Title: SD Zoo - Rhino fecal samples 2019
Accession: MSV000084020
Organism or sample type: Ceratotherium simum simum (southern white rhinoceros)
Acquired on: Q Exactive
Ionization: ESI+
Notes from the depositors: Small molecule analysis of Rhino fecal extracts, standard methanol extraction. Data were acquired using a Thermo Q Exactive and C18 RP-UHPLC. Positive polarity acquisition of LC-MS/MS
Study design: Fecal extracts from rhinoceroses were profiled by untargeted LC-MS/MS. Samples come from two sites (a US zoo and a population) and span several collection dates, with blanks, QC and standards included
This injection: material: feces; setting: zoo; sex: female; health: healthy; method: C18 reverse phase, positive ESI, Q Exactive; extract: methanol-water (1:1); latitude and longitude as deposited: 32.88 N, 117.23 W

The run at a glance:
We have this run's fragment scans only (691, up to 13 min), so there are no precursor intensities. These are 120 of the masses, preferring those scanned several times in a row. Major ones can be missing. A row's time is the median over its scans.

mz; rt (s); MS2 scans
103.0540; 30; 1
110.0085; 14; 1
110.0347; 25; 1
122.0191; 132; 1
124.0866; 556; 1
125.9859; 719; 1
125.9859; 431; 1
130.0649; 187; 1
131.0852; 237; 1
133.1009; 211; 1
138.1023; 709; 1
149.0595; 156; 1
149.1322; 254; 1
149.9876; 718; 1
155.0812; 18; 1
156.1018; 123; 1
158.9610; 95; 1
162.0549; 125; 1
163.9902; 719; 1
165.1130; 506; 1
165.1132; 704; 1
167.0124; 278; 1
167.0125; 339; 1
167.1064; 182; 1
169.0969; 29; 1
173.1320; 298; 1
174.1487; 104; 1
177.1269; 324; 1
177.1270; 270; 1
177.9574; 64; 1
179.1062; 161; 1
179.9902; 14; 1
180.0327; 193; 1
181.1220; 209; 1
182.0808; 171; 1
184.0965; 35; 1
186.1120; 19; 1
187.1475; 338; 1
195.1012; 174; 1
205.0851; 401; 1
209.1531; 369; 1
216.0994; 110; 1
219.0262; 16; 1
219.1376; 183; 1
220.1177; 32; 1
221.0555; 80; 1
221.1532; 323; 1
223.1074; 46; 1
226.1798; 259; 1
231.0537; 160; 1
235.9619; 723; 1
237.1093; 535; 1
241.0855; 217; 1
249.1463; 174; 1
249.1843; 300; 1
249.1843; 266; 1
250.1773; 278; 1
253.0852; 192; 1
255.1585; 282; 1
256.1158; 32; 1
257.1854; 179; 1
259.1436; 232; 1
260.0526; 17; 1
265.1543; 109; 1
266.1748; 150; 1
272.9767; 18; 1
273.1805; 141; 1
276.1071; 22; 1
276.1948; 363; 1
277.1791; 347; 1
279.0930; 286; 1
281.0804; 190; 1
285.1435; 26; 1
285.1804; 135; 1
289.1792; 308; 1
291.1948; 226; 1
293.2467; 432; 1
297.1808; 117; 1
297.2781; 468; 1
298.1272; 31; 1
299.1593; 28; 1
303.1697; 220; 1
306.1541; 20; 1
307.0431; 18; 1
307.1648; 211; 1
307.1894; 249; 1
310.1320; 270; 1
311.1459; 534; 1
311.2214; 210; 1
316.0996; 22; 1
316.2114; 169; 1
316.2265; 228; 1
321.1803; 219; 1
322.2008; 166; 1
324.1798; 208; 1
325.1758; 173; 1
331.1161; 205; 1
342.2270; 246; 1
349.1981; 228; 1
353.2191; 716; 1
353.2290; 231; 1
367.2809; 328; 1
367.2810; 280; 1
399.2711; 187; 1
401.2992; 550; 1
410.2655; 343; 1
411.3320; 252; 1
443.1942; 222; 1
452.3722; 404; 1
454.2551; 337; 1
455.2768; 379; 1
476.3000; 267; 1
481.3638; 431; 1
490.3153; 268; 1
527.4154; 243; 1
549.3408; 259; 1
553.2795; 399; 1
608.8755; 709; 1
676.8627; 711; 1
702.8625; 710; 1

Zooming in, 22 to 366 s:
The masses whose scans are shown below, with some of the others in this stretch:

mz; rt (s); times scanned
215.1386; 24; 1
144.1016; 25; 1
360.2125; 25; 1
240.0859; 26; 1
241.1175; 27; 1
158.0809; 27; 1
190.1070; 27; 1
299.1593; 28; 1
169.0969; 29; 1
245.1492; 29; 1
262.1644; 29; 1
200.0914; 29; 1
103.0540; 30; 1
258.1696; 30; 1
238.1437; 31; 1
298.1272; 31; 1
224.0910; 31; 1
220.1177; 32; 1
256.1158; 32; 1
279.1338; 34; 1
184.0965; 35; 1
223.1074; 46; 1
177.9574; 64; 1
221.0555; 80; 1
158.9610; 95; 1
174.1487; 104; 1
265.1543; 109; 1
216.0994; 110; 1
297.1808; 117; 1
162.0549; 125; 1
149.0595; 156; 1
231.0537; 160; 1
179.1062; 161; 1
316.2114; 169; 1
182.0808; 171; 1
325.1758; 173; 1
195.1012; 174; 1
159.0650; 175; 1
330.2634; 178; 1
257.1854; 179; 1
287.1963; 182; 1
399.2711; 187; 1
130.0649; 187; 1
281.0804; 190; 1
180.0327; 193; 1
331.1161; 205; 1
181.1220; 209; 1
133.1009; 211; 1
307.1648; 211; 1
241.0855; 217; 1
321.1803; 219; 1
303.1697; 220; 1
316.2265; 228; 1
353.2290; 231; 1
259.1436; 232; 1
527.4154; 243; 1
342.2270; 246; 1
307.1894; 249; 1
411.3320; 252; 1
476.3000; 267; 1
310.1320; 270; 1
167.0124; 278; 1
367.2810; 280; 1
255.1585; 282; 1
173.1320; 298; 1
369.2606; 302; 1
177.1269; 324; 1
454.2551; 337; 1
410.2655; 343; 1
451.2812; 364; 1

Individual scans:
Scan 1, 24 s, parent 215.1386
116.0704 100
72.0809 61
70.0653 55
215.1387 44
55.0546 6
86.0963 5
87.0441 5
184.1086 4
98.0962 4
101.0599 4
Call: C10H18N2O3, [M+H]+: Valylproline or an isomer (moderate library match). CC(C)C(N)C(=O)N1CCCC1C(=O)O.
Fragment ions:
- 215.1387 C10H19N2O3+ (precursor)
- 116.0704 C5H10NO2+ (loss of C5H9NO)
- 86.0963 C5H12N+
- 72.0809 C4H10N+
- 70.0653 C4H8N+
- 55.0546 C4H7+

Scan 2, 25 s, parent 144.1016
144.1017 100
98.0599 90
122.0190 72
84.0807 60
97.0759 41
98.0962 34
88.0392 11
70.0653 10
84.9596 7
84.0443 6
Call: Ion formula C7H14NO2+; adduct and structure open.
Fragment ions:
- 144.1017 C7H14NO2+ (precursor)
- 98.0962 C6H12N+ (loss of CH2O2)
- 98.0599 C5H8NO+ (loss of C2H6O)
- 88.0392 C3H6NO2+ (loss of C4H8)
- 84.0807 C5H10N+ (loss of C2H4O2)
- 84.0443 C4H6NO+ (loss of C3H8O)
- 70.0653 C4H8N+ (loss of C3H6O2)

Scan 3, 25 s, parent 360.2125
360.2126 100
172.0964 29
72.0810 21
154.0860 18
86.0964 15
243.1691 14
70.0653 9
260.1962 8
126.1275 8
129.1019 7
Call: Ion formula probably C16H30N3O6+. A better scan would help confirm this.
Fragment ions:
- 360.2126 C16H30N3O6+ (precursor)
- 260.1962 C12H26N3O3+
- 243.1691 C12H23N2O3+
- 172.0964 C8H14NO3+
- 154.0860 C8H12NO2+
- 129.1019 C6H13N2O+
- 126.1275 C8H16N+
- 86.0964 C5H12N+
- 72.0810 C4H10N+
- 70.0653 C4H8N+

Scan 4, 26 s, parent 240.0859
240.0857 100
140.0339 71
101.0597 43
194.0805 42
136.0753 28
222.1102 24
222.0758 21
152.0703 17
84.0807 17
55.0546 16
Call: Ion C11H14NO5+, likely [M+H]+ of C11H13NO5; structure open.
Fragment ions:
- 240.0857 C11H14NO5+ (precursor)
- 222.0758 C11H12NO4+ (loss of H2O)
- 194.0805 C10H12NO3+ (loss of CH2O2)
- 152.0703 C8H10NO2+ (loss of C3H4O3)
- 140.0339 C6H6NO3+
- 136.0753 C8H10NO+
- 101.0597 C5H9O2+
- 84.0807 C5H10N+
- 55.0546 C4H7+

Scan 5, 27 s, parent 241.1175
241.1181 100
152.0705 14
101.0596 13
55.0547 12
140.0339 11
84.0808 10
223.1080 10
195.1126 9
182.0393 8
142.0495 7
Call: Ion formula C11H17N2O4+; adduct and structure open.
Fragment ions:
- 241.1181 C11H17N2O4+ (precursor)
- 223.1080 C11H15N2O3+ (loss of H2O)
- 195.1126 C10H15N2O2+ (loss of CH2O2)
- 152.0705 C8H10NO2+ (loss of C3H7NO2)
- 142.0495 C6H8NO3+ (loss of C5H9NO)
- 140.0339 C6H6NO3+
- 101.0596 C5H9O2+
- 84.0808 C5H10N+
- 55.0547 C4H7+

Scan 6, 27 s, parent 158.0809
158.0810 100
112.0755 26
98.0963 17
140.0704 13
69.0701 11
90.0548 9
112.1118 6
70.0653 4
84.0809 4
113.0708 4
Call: Ion C7H12NO3+, likely [M+H]+ of C7H11NO3; structure open.
Fragment ions:
- 158.0810 C7H12NO3+ (precursor)
- 140.0704 C7H10NO2+ (loss of H2O)
- 112.0755 C6H10NO+ (loss of CH2O2)
- 90.0548 C3H8NO2+ (loss of C4H4O)
- 84.0809 C5H10N+ (loss of C2H2O3)
- 70.0653 C4H8N+ (loss of C3H4O3)
- 69.0701 C5H9+ (loss of C2H3NO3)

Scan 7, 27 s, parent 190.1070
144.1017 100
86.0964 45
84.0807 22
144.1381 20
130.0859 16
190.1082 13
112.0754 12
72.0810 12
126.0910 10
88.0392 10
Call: Ion formula C8H16NO4+; adduct and structure open.
Fragment ions:
- 190.1082 C8H16NO4+ (precursor)
- 144.1017 C7H14NO2+ (loss of CH2O2)
- 130.0859 C6H12NO2+ (loss of C2H4O2)
- 126.0910 C7H12NO+ (loss of CH2O2 + H2O)
- 112.0754 C6H10NO+ (loss of C2H6O3)
- 88.0392 C3H6NO2+
- 86.0964 C5H12N+
- 84.0807 C5H10N+
- 72.0810 C4H10N+

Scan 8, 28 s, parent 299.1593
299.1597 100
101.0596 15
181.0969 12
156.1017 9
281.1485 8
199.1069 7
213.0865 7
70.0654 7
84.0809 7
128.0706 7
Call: Ion formula probably C14H23N2O5+.
Fragment ions:
- 299.1597 C14H23N2O5+ (precursor)
- 281.1485 C14H21N2O4+ (loss of H2O)
- 213.0865 C9H13N2O4+ (loss of C5H10O)
- 199.1069 C9H15N2O3+
- 181.0969 C9H13N2O2+
- 156.1017 C8H14NO2+
- 128.0706 C6H10NO2+
- 101.0596 C5H9O2+
- 84.0809 C5H10N+
- 70.0654 C4H8N+

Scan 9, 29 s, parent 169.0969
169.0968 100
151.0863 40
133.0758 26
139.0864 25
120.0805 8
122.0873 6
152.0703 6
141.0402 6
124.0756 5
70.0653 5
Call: Ion C8H13N2O2+, likely [M+H]+ of C8H12N2O2; structure open.
Structure candidates for C8H12N2O2 [M+H]+, most likely first:
- 2-[5-(2-hydroxyethyl)pyrazin-2-yl]ethanol, OCCc1cnc(CCO)cn1 (0.23)
- 2-[3-(2-hydroxyethyl)pyrazin-2-yl]ethanol, OCCc1nccnc1CCO (0.19)
- not listed (0.58)
Fragment ions:
- 169.0968 C8H13N2O2+ (precursor)
- 152.0703 C8H10NO2+ (loss of NH3)
- 151.0863 C8H11N2O+ (loss of H2O)
- 139.0864 C7H11N2O+ (loss of CH2O)
- 133.0758 C8H9N2+ (loss of 2 H2O)
- 124.0756 C7H10NO+ (loss of CH3NO)
- 70.0653 C4H8N+ (loss of C4H5NO2)

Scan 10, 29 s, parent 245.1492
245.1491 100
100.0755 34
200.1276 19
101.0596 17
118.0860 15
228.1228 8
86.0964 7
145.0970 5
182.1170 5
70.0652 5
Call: Ion formula C11H21N2O4+; adduct and structure open.
Fragment ions:
- 245.1491 C11H21N2O4+ (precursor)
- 228.1228 C11H18NO4+ (loss of NH3)
- 200.1276 C10H18NO3+ (loss of CH3NO)
- 182.1170 C10H16NO2+ (loss of CH5NO2)
- 145.0970 C6H13N2O2+
- 118.0860 C5H12NO2+
- 101.0596 C5H9O2+
- 100.0755 C5H10NO+
- 86.0964 C5H12N+
- 70.0652 C4H8N+

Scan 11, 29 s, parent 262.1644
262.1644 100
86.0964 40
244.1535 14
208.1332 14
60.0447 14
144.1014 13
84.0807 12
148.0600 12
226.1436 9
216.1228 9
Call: Ion C12H24NO5+, likely [M+H]+ of C12H23NO5; structure open.
Fragment ions:
- 262.1644 C12H24NO5+ (precursor)
- 244.1535 C12H22NO4+ (loss of H2O)
- 226.1436 C12H20NO3+ (loss of 2 H2O)
- 216.1228 C10H18NO4+ (loss of C2H6O)
- 208.1332 C12H18NO2+ (loss of 3 H2O)
- 148.0600 C5H10NO4+
- 144.1014 C7H14NO2+
- 86.0964 C5H12N+
- 84.0807 C5H10N+
- 60.0447 C2H6NO+

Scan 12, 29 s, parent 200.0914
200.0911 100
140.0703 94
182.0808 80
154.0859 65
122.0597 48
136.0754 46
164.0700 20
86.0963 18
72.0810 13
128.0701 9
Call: Ion formula C9H14NO4+; adduct and structure open.
Fragment ions:
- 200.0911 C9H14NO4+ (precursor)
- 182.0808 C9H12NO3+ (loss of H2O)
- 164.0700 C9H10NO2+ (loss of 2 H2O)
- 154.0859 C8H12NO2+ (loss of CH2O2)
- 140.0703 C7H10NO2+ (loss of C2H4O2)
- 136.0754 C8H10NO+ (loss of CH2O2 + H2O)
- 128.0701 C6H10NO2+ (loss of C3H4O2)
- 122.0597 C7H8NO+ (loss of C2H6O3)
- 86.0963 C5H12N+
- 72.0810 C4H10N+

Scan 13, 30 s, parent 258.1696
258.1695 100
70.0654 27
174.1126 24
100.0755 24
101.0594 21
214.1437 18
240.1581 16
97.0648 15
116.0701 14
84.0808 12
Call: Ion formula C13H24NO4+; adduct and structure open.
Fragment ions:
- 258.1695 C13H24NO4+ (precursor)
- 240.1581 C13H22NO3+ (loss of H2O)
- 214.1437 C11H20NO3+ (loss of C2H4O)
- 174.1126 C8H16NO3+ (loss of C5H8O)
- 116.0701 C5H10NO2+
- 101.0594 C5H9O2+
- 100.0755 C5H10NO+
- 97.0648 C6H9O+
- 84.0808 C5H10N+
- 70.0654 C4H8N+

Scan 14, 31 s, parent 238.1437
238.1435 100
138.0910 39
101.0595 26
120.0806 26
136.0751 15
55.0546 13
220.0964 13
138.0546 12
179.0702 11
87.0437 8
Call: Ion formula C13H20NO3+; adduct and structure open.
Structure candidates for C13H19NO3 [M+H]+, most likely first:
- 7-Angelylretronecine, CC=C(C)C(=O)OC1CCN2CC=C(CO)C12 (0.07)
- CC=C(C)C(=O)OCC1=CCC2CCC(O)N12 (0.04)
- not listed (0.89)
Fragment ions:
- 238.1435 C13H20NO3+ (precursor)
- 179.0702 C10H11O3+ (loss of C3H9N)
- 138.0910 C8H12NO+
- 138.0546 C7H8NO2+
- 136.0751 C8H10NO+
- 120.0806 C8H10N+
- 101.0595 C5H9O2+
- 87.0437 C4H7O2+
- 55.0546 C4H7+

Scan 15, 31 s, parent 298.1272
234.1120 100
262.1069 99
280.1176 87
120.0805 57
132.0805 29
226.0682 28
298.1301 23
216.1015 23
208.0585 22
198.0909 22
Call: Ion C14H20NO6+, likely [M+H]+ of C14H19NO6; structure open.
Structure candidates for C14H19NO6 [M+H]+, most likely first:
- O=C(O)C(Cc1ccccc1)NCC1(O)OCC(O)C1O (0.24)
- O=C(O)C(Cc1ccccc1)NCC(=O)C(O)C(O)CO (0.19)
- not listed (0.57)
Fragment ions:
- 298.1301 C14H20NO6+ (precursor)
- 280.1176 C14H18NO5+ (loss of H2O)
- 262.1069 C14H16NO4+ (loss of 2 H2O)
- 234.1120 C13H16NO3+ (loss of CH2O2 + H2O)
- 216.1015 C13H14NO2+
- 198.0909 C13H12NO+
- 132.0805 C9H10N+
- 120.0805 C8H10N+

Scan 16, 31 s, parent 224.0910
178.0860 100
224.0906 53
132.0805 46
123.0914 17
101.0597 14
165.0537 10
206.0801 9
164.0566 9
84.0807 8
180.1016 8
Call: Ion C11H14NO4+, likely [M+H]+ of C11H13NO4; structure open.
Fragment ions:
- 224.0906 C11H14NO4+ (precursor)
- 206.0801 C11H12NO3+ (loss of H2O)
- 180.1016 C10H14NO2+ (loss of CO2)
- 178.0860 C10H12NO2+ (loss of CH2O2)
- 165.0537 C9H9O3+ (loss of C2H5NO)
- 132.0805 C9H10N+ (loss of C2H4O4)
- 101.0597 C5H9O2+
- 84.0807 C5H10N+

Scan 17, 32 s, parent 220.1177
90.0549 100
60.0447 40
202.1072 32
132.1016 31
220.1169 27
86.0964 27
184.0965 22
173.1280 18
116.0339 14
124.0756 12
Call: Level 3: C9H17NO5 | [M+H]+ | pantothenic acid or isomer | CC(C)(CO)C(O)C(=O)NCCC(=O)O.
Fragment ions:
- 220.1169 C9H18NO5+ (precursor)
- 202.1072 C9H16NO4+ (loss of H2O)
- 184.0965 C9H14NO3+ (loss of 2 H2O)
- 124.0756 C7H10NO+
- 116.0339 C4H6NO3+
- 90.0549 C3H8NO2+
- 86.0964 C5H12N+

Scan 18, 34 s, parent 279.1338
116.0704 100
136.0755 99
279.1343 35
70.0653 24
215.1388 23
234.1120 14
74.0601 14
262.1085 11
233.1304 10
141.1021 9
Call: C14H18N2O4, [M+H]+: tyrosyl-proline or an isomer (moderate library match). NC(Cc1ccc(O)cc1)C(=O)N1CCCC1C(=O)O.
Fragment ions:
- 279.1343 C14H19N2O4+ (precursor)
- 234.1120 C13H16NO3+ (loss of CH3NO)
- 136.0755 C8H10NO+
- 116.0704 C5H10NO2+
- 70.0653 C4H8N+

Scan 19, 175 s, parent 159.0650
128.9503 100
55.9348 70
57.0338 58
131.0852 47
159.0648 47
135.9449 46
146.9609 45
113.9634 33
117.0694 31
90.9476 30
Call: Ion formula C7H11O4+; adduct and structure open. A better scan would help confirm this. Much of the strong signal is not assigned to this ion.

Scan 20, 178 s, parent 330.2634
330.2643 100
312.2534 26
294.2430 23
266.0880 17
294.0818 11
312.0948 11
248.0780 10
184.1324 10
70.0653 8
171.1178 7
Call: Ion C18H36NO4+, likely [M+H]+ of C18H35NO4; structure open.
Structure candidates for C18H35NO4 [M+H]+, most likely first:
- CC1NC(CCCCCCCCCC(O)CC(=O)O)CCC1O (0.11)
- CC(O)C1CCC(CCCCCCCCCC(O)CC(=O)O)N1 (0.05)
- not listed (0.84)
Fragment ions:
- 330.2643 C18H36NO4+ (precursor)
- 312.2534 C18H34NO3+ (loss of H2O)
- 294.2430 C18H32NO2+ (loss of 2 H2O)
- 184.1324 C10H18NO2+
- 70.0653 C4H8N+

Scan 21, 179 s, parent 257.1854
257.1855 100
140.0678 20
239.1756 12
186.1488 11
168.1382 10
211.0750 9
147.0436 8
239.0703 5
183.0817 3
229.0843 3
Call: Ion formula probably C13H25N2O3+. A better scan would help confirm this.

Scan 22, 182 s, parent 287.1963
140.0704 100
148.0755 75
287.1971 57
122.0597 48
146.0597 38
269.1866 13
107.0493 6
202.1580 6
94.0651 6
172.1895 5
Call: Candidate ion formulas, none certain: C14H27N2O4+, score 0.88. If right, neutral C14H26N2O4, [M+H]+. Assuming C14H27N2O4+: assigned ions: 148.0755 C9H10NO+, 146.0597 C9H8NO+, 140.0704 C7H10NO2+, 122.0597 C7H8NO+, 107.0493 C7H7O+, 94.0651 C6H8N+. Precursor loses H2O to 269.1866.

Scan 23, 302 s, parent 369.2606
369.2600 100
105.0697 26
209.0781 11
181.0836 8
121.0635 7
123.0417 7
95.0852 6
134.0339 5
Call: Candidate ion formulas, none certain: C19H38NaO5+, score 0.09. Low-mass fragments fit 105.0697 C8H9+, 95.0852 C7H11+.

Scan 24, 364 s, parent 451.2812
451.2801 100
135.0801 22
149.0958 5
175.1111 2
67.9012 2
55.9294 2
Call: Candidate ion formulas, none certain: C22H44O7P+, score 0.31. Low-mass fragments fit 149.0958 C10H13O+, 135.0801 C9H11O+.

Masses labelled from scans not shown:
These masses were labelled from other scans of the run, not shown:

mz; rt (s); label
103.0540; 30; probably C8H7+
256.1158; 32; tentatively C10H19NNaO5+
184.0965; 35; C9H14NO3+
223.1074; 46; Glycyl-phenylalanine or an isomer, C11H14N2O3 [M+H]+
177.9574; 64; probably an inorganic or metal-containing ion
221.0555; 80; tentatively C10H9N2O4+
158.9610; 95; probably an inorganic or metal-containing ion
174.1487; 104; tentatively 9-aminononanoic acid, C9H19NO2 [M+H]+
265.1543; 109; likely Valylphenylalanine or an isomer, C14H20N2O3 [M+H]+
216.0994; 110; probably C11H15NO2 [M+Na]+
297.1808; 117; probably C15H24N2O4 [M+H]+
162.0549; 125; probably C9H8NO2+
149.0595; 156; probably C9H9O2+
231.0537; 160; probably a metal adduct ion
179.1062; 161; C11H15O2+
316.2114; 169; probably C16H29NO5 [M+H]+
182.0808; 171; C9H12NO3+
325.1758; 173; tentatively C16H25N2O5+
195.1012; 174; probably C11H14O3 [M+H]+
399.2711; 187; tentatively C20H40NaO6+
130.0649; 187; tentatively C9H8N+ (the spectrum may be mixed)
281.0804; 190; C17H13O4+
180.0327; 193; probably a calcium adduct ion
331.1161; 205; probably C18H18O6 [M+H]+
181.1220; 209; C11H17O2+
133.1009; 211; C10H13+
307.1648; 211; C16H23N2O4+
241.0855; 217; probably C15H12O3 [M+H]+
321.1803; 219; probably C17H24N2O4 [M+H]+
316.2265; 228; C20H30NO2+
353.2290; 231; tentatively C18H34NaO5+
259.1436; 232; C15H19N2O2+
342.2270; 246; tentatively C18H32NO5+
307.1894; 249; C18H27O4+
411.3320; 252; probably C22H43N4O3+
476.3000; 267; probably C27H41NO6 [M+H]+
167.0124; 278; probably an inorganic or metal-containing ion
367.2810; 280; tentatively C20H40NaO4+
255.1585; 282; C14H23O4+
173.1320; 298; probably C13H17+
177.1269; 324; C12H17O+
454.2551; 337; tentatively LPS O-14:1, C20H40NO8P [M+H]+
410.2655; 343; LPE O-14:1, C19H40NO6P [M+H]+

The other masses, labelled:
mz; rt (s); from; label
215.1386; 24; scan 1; tentatively Valylproline or an isomer, C10H18N2O3 [M+H]+
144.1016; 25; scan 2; C7H14NO2+
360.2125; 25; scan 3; tentatively C16H30N3O6+
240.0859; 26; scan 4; probably C11H13NO5 [M+H]+
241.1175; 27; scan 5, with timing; probably [M+NH4]+ of the molecule that gives 224.0910 (C11H13NO4)
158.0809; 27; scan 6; probably C7H11NO3 [M+H]+
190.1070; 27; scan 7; C8H16NO4+
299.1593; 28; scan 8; tentatively C14H23N2O5+
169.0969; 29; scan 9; probably C8H12N2O2 [M+H]+
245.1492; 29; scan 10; C11H21N2O4+
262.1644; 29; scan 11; probably C12H23NO5 [M+H]+
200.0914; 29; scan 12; C9H14NO4+
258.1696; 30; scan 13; C13H24NO4+
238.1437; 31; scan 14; C13H20NO3+
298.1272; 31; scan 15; probably C14H19NO6 [M+H]+
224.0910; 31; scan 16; probably C11H13NO4 [M+H]+
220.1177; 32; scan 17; tentatively pantothenic acid or an isomer, C9H17NO5 [M+H]+
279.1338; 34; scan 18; tentatively tyrosyl-proline or an isomer, C14H18N2O4 [M+H]+
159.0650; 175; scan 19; probably C7H11O4+ (the spectrum may be mixed)
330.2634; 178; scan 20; probably C18H35NO4 [M+H]+
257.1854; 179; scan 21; tentatively C13H25N2O3+
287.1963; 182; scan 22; unknown
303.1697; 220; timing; probably [M+H-H2O]+ of the molecule that gives 321.1803 (C17H24N2O4)
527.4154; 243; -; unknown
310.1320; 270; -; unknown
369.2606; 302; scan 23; unknown
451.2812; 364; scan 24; unknown

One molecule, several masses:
- At 31 s, 2 masses probably come from one molecule, C11H13NO4: 224.0910 [M+H]+ and 241.1175 [M+NH4]+.
- At 219 s, 2 masses probably come from one molecule, C17H24N2O4: 321.1803 [M+H]+ and 303.1697 [M+H-H2O]+.